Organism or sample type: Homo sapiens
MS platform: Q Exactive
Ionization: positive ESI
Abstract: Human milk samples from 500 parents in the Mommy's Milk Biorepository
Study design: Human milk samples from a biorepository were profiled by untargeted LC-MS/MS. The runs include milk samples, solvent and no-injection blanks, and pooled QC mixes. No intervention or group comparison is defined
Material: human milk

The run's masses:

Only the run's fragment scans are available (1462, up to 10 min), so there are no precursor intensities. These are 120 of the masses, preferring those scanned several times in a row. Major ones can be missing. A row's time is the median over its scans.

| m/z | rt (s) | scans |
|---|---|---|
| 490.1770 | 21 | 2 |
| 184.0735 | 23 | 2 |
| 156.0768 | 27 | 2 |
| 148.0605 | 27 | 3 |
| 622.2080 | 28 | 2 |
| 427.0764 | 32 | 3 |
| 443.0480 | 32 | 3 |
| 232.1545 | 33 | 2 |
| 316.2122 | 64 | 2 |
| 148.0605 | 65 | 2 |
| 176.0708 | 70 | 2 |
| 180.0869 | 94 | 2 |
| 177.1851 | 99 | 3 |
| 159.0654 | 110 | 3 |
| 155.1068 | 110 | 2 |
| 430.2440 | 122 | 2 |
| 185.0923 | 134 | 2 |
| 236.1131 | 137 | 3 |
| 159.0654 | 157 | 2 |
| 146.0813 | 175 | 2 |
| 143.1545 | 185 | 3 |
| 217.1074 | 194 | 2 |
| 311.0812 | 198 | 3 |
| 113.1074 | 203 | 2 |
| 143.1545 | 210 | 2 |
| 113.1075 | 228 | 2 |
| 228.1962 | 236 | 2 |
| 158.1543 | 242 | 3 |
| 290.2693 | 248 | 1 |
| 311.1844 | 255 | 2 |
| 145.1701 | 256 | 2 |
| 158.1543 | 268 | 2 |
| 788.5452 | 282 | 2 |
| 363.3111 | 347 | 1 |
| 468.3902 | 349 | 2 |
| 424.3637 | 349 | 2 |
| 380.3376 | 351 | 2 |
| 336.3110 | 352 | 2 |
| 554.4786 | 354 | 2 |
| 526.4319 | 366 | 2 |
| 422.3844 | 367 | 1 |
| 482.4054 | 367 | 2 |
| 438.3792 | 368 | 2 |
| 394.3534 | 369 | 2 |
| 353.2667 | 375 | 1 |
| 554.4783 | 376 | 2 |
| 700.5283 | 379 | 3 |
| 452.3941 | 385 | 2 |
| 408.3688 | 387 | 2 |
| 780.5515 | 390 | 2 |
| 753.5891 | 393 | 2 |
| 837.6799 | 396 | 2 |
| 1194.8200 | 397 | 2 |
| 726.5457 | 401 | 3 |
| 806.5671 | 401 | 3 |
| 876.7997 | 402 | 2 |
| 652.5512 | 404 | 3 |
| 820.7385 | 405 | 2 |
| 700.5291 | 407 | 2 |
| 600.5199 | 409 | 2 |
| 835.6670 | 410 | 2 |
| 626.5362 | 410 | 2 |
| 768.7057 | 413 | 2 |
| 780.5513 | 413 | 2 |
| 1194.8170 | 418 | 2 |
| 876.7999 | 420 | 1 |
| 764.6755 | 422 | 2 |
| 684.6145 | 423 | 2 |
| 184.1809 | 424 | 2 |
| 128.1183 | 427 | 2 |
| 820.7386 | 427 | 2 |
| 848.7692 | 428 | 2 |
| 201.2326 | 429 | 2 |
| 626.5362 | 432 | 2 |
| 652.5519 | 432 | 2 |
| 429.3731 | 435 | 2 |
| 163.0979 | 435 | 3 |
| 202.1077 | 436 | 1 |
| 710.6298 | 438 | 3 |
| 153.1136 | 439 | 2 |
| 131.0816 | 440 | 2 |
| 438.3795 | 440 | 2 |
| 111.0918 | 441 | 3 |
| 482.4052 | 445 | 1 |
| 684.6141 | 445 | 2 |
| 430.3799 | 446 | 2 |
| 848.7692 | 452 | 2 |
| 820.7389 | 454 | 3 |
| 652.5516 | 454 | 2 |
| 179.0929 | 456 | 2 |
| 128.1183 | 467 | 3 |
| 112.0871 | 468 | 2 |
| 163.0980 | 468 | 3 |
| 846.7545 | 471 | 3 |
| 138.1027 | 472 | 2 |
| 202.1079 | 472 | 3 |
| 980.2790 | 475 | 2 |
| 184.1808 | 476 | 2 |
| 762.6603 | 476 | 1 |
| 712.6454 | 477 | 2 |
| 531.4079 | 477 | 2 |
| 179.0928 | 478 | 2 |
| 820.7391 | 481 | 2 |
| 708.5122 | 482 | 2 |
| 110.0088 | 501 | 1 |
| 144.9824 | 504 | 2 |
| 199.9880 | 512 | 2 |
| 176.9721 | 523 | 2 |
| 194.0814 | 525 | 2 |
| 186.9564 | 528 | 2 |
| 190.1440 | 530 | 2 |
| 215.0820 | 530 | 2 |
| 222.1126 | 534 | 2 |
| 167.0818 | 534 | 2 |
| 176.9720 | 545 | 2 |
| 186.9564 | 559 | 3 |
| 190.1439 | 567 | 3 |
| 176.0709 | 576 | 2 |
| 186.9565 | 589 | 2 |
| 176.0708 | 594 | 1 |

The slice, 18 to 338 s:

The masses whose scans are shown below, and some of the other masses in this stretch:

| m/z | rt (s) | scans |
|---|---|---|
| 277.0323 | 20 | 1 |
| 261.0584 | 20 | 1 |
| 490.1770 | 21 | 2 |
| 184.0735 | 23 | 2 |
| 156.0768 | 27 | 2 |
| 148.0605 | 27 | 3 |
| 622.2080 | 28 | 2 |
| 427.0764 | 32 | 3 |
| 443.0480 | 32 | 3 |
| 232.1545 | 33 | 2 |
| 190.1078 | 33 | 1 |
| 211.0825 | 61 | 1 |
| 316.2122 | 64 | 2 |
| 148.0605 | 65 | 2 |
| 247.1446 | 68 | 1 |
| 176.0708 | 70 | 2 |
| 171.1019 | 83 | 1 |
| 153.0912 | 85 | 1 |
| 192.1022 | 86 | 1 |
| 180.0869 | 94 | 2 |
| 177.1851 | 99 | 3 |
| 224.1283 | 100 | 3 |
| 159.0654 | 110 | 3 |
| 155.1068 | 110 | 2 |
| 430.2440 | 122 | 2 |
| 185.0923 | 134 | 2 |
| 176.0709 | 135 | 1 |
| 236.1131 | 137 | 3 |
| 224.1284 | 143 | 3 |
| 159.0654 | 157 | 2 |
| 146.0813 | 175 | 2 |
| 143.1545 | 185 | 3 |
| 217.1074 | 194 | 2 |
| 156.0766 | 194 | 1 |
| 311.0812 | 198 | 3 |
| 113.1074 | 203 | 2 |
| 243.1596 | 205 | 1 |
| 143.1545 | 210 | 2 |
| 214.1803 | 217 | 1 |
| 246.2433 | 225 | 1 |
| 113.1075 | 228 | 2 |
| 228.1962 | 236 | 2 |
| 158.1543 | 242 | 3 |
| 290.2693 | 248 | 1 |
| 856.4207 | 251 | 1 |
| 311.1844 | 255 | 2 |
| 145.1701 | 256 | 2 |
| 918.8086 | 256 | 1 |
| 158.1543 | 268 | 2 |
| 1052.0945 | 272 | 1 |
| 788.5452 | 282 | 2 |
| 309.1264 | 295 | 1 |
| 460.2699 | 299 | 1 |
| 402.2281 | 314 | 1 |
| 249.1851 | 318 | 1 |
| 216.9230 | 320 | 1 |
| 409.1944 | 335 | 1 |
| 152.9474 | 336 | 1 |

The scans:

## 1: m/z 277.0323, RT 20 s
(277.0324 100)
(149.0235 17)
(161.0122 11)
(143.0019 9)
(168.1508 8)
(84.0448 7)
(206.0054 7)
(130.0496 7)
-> Tentative composition C8H14KO8+. This ion alone may not settle the call.

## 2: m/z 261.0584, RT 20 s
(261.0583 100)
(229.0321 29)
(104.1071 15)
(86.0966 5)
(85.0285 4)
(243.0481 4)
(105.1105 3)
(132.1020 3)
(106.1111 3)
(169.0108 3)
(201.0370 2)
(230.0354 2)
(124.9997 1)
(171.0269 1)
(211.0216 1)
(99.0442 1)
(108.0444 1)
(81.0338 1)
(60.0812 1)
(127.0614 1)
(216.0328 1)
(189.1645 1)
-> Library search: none. No confident formula. Mass differences fit H2O to 243.0481, CH4O to 229.0321. By mass alone: 85.0285 C4H5O2+. Commonly read as 85.0285 (the acylcarnitine marker), though other structures fit.

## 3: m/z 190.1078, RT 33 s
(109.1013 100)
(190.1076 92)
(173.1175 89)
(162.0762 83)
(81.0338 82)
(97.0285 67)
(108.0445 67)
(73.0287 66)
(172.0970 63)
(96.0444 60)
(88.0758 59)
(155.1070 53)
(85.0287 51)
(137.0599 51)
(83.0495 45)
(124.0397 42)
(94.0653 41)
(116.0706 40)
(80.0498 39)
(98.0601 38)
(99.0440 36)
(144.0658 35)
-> The ion is C8H16NO4+.
Annotated peaks: 73.0287: C3H5O2+; 80.0498: C5H6N+; 81.0338: C5H5O+; 83.0495: C5H7O+; 85.0287: C4H5O2+; 88.0758: C4H10NO+; 94.0653: C6H8N+; 96.0444: C5H6NO+; 97.0285: C5H5O2+; 98.0601: C5H8NO+ loss of C3H8O3; 99.0440: C5H7O2+ loss of C3H9NO2; 108.0445: C6H6NO+; 116.0706: C5H10NO2+ loss of C3H6O2; 124.0397: C6H6NO2+; 137.0599: C8H9O2+ loss of 2 H2O + NH3; 144.0658: C6H10NO3+ loss of C2H6O; 162.0762: C6H12NO4+ loss of C2H4; 172.0970: C8H14NO3+ loss of H2O; 190.1076: C8H16NO4+ precursor

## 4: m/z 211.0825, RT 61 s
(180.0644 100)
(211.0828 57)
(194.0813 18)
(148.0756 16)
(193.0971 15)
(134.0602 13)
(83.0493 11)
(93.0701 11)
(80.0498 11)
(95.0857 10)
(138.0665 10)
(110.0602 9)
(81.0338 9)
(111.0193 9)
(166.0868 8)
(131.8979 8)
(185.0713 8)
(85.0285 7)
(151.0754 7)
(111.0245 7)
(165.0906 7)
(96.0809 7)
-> C8H11N4O3+; most likely C8H10N4O3 as [M+H]+. No structure assigned. This scan alone may not settle the call.
Ranked candidates for C8H10N4O3 [M+H]+: COn1c(=O)c2c(ncn2C)n(C)c1=O (in silico), p=0.12; 1-methoxy-3,8-dimethyl-7H-purine-2,6-dione, COn1c(=O)c2[nH]c(C)nc2n(C)c1=O, p=0.04; 6-methoxy-1,4-dimethylpyrazolo[4,5-d]pyrimidine-5,7-dione, COn1c(=O)c2c(cnn2C)n(C)c1=O, p=0.04; 5-methoxy-1,7-dimethylpyrazolo[5,4-d]pyrimidine-4,6-dione, COn1c(=O)c2cnn(C)c2n(C)c1=O, p=0.03; COn1cnc2c1c(=O)n(C)c(=O)n2C (in silico), p=0.03; none of these, p=0.74
Annotated peaks: 80.0498: C5H6N+; 81.0338: C5H5O+; 83.0493: C5H7O+; 85.0285: C4H5O2+; 96.0809: C6H10N+; 110.0602: C6H8NO+; 111.0193: C4H3N2O2+; 138.0665: C6H8N3O+ loss of C2H3NO2; 180.0644: C7H8N4O2+•; 211.0828: C8H11N4O3+ precursor

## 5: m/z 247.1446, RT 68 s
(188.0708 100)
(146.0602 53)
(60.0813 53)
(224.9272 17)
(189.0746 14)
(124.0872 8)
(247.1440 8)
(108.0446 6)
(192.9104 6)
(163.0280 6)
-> [M]+ of C14H19N2O2, probably Hypaphorine, C[N+](C)(C)C(Cc1c[nH]c2ccccc12)C(=O)O. Likely class: Carboxylic acids and derivatives.
Ranked candidates for C14H19N2O2 [M]+: Hypaphorine, C[N+](C)(C)C(Cc1c[nH]c2ccccc12)C(=O)O, p=0.89; none of these, p=0.11
Annotated peaks: 60.0813: C3H10N+ protonated trimethylamine; 108.0446: C6H6NO+; 146.0602: C9H8NO+; 188.0708: C11H10NO2+ loss of C3H9N; 247.1440: C14H19N2O2+ precursor

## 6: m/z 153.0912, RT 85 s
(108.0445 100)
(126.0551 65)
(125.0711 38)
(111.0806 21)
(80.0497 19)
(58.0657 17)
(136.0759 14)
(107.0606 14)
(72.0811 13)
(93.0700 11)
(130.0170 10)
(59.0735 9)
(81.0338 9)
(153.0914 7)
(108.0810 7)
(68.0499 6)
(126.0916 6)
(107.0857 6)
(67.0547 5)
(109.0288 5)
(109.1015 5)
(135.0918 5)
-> C9H13O2+; most likely C9H12O2 as [M+H]+. No structure assigned. Much of the strong signal is not assigned to this ion.

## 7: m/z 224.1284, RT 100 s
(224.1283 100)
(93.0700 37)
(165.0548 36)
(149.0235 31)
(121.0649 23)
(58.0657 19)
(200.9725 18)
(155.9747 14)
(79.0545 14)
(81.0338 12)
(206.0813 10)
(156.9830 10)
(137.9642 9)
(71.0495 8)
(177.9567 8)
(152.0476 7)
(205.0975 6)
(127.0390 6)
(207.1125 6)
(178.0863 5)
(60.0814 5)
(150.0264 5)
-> The ion is C12H18NO3+. This scan alone may not settle the call.
Annotated peaks: 58.0657: C3H8N+; 60.0814: C3H10N+; 71.0495: C4H7O+; 79.0545: C6H7+; 81.0338: C5H5O+; 93.0700: C7H9+; 121.0649: C8H9O+; 127.0390: C6H7O3+ loss of C6H11N; 152.0476: C8H8O3+•; 165.0548: C9H9O3+ loss of C3H9N; 178.0863: C10H12NO2+ loss of C2H6O; 224.1283: C12H18NO3+ precursor

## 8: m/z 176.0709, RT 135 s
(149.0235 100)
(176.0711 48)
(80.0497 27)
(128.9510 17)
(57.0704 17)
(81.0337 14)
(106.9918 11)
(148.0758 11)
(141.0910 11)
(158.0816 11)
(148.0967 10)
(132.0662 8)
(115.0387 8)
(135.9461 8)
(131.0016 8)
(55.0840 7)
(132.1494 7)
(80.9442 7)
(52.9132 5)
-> Tentative composition C10H10NO2+. This scan alone may not settle the call.

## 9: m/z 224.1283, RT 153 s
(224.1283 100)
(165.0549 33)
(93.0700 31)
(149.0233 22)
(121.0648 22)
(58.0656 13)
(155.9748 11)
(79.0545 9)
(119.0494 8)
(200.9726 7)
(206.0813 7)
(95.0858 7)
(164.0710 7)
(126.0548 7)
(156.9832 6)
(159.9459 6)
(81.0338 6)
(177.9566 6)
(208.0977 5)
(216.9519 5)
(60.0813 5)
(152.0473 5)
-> Tentative composition C12H18NO3+.
Annotated peaks: 58.0656: C3H8N+; 60.0813: C3H10N+; 79.0545: C6H7+; 81.0338: C5H5O+; 93.0700: C7H9+; 95.0858: C7H11+; 119.0494: C8H7O+; 121.0648: C8H9O+; 126.0548: C6H8NO2+ loss of C6H10O; 152.0473: C8H8O3+•; 164.0710: C9H10NO2+ loss of C3H8O; 165.0549: C9H9O3+ loss of C3H9N; 208.0977: C11H14NO3+ loss of CH4; 224.1283: C12H18NO3+ precursor

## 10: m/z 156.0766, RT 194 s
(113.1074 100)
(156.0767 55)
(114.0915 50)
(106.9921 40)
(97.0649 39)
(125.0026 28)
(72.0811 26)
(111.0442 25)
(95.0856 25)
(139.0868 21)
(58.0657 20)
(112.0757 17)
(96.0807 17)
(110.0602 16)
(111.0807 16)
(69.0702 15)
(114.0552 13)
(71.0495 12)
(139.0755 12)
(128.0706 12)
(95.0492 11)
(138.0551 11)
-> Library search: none. No confident formula. By mass alone: 139.0755 C8H11O2+, 128.0706 C6H10NO2+, 114.0552 C5H8NO2+, 112.0757 C6H10NO+, 111.0807 C7H11O+, 111.0442 C6H7O2+, 110.0602 C6H8NO+, 97.0649 C6H9O+, 95.0856 C7H11+, 95.0492 C6H7O+, 72.0811 C4H10N+, 71.0495 C4H7O+, 58.0657 C3H8N+.

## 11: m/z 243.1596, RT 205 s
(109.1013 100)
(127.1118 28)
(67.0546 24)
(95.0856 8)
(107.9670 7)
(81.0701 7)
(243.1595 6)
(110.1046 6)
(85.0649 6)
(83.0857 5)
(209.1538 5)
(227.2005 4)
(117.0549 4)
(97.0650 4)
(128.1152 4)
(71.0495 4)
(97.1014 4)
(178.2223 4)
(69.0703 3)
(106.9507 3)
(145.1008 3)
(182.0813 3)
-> C13H23O4+; most likely C13H22O4 as [M+H]+. No structure assigned.
Annotated peaks: 67.0546: C5H7+; 81.0701: C6H9+; 83.0857: C6H11+; 85.0649: C5H9O+; 95.0856: C7H11+; 109.1013: C8H13+; 117.0549: C5H9O3+; 127.1118: C8H15O+; 243.1595: C13H23O4+ precursor

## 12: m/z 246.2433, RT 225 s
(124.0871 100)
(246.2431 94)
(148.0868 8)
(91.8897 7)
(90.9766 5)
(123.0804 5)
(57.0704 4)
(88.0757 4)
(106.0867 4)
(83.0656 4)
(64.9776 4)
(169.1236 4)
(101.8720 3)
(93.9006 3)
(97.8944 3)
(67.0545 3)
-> Tentative composition C14H32NO2+.

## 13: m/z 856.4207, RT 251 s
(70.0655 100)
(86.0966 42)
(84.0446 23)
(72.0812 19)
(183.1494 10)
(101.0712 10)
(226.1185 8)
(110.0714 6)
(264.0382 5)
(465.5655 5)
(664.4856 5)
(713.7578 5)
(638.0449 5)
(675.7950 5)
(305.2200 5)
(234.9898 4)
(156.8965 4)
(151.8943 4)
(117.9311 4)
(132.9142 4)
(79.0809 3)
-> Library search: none. No confident formula. By mass alone: 110.0714 C5H8N3+, 101.0712 C4H9N2O+, 86.0966 C5H12N+, 84.0446 C4H6NO+, 72.0812 C4H10N+, 70.0655 C4H8N+. Commonly read as 86.0966 (leucine or isoleucine immonium), 84.0446 (glutamate or glutamine fragment), 70.0655 (proline immonium), though other structures fit.

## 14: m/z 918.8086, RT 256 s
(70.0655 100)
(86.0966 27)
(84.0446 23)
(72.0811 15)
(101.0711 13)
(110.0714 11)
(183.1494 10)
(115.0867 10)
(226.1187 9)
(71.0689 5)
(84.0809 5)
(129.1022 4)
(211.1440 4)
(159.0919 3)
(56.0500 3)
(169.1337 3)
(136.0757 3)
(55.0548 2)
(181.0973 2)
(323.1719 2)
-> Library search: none. No confident formula. By mass alone: 115.0867 C5H11N2O+, 110.0714 C5H8N3+, 101.0711 C4H9N2O+, 86.0966 C5H12N+, 84.0446 C4H6NO+, 72.0811 C4H10N+, 70.0655 C4H8N+. Commonly read as 86.0966 (leucine or isoleucine immonium), 84.0446 (glutamate or glutamine fragment), 70.0655 (proline immonium), though other structures fit.

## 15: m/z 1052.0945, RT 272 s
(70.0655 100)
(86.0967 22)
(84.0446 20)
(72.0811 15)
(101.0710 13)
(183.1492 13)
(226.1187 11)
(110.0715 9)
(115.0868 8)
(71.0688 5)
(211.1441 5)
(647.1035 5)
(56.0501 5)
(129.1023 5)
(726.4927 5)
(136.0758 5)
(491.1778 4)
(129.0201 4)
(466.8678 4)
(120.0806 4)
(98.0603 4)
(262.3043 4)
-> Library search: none. No confident formula. By mass alone: 115.0868 C5H11N2O+, 110.0715 C5H8N3+, 101.0710 C4H9N2O+, 86.0967 C5H12N+, 84.0446 C4H6NO+, 72.0811 C4H10N+, 70.0655 C4H8N+. Commonly read as 86.0967 (leucine or isoleucine immonium), 84.0446 (glutamate or glutamine fragment), 70.0655 (proline immonium), though other structures fit.

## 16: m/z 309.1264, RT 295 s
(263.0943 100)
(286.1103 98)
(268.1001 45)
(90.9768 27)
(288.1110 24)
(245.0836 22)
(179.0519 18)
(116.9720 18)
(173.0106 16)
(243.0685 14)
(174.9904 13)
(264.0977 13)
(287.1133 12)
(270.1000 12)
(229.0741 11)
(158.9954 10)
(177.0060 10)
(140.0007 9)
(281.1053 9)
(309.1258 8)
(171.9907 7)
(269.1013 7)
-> Likely metal adduct ion.

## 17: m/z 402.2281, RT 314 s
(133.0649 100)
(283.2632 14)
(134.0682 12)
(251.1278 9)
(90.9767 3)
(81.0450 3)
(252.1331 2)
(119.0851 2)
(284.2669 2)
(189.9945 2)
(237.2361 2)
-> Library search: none. Tentative formulas, best first: C23H32NO5+, score 0.29.

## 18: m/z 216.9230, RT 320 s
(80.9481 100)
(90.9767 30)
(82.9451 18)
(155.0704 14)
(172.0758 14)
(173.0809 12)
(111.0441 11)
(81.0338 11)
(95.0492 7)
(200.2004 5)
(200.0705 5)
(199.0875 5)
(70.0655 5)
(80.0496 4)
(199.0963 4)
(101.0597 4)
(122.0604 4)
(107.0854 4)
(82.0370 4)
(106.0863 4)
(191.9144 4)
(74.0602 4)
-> Reads as salt cluster ion (C2O2ClF3Na3+).

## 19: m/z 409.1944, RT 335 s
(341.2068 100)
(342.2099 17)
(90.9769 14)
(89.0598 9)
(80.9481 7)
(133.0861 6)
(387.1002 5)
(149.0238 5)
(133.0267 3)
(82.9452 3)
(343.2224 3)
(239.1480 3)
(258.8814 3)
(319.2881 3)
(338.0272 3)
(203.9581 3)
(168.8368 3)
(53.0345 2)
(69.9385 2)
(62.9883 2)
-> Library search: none. No confident formula. By mass alone: 133.0861 C6H13O3+, 89.0598 C4H9O2+.

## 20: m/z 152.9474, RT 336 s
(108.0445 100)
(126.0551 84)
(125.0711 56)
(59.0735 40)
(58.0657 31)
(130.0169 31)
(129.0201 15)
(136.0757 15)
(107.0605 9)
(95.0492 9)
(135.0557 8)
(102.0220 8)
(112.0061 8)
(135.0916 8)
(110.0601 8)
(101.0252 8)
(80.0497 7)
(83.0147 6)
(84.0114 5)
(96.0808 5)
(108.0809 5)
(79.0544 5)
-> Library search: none. No confident formula.

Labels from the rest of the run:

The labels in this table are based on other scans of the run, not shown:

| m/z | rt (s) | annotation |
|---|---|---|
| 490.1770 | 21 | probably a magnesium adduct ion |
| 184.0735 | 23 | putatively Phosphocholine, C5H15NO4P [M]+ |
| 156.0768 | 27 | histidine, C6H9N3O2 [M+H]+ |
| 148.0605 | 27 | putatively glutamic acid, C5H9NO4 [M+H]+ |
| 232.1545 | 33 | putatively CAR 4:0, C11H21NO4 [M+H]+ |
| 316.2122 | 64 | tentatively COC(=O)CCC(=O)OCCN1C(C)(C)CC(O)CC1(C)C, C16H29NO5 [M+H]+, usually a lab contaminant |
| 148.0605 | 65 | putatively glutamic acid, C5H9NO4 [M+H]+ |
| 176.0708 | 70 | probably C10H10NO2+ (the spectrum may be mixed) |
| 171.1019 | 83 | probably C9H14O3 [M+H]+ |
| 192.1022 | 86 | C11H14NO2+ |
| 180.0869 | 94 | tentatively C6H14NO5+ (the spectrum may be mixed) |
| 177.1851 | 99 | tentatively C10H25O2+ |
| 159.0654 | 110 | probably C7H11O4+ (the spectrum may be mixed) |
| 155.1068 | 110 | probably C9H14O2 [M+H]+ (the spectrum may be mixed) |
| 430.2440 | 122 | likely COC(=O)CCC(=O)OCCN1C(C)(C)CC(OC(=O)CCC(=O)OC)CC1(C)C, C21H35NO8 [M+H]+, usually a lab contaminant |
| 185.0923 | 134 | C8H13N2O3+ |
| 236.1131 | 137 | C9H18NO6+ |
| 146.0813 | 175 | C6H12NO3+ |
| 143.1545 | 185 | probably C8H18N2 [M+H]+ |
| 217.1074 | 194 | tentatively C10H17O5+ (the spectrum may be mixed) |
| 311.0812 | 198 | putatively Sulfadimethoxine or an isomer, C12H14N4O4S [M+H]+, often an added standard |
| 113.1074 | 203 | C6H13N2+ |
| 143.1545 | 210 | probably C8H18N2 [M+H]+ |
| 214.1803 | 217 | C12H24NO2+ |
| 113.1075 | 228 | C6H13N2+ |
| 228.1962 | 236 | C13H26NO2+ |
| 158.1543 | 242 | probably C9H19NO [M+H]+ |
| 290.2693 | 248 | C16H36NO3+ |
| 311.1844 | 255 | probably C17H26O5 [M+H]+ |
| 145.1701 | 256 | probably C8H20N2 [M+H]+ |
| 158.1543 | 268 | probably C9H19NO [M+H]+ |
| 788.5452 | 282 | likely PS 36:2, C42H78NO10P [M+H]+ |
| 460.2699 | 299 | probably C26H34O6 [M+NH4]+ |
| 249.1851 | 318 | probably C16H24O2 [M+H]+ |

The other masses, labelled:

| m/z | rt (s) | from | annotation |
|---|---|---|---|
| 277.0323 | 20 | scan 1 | tentatively C8H14KO8+ |
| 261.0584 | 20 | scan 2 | unknown |
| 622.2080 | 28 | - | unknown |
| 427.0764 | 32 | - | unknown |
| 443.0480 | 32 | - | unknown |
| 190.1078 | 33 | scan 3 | C8H16NO4+ |
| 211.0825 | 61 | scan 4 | probably C8H10N4O3 [M+H]+ |
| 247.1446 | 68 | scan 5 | likely Hypaphorine, C14H19N2O2 [M]+ |
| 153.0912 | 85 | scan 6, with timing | probably [M+H-H2O]+ of the molecule that gives 171.1019 (C9H14O3) |
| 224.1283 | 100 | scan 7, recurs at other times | probably C12H18NO3+ (perhaps background, or a peak's tail) |
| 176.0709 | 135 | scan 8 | tentatively C10H10NO2+ |
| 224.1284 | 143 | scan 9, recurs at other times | tentatively C12H18NO3+ (perhaps background, or a peak's tail) |
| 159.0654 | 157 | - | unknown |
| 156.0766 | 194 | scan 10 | unknown |
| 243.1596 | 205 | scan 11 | probably C13H22O4 [M+H]+ |
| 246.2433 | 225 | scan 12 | tentatively C14H32NO2+ |
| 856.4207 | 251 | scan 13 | unknown |
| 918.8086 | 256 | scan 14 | unknown |
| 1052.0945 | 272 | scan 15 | unknown |
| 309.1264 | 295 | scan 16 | probably a metal adduct ion |
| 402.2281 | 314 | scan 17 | unknown |
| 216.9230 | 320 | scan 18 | probably a salt cluster ion |
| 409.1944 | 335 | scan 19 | unknown |
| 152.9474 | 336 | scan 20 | unknown |

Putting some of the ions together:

- At 83 s, 2 masses probably come from one molecule, C9H14O3: 171.1019 [M+H]+ and 153.0912 [M+H-H2O]+.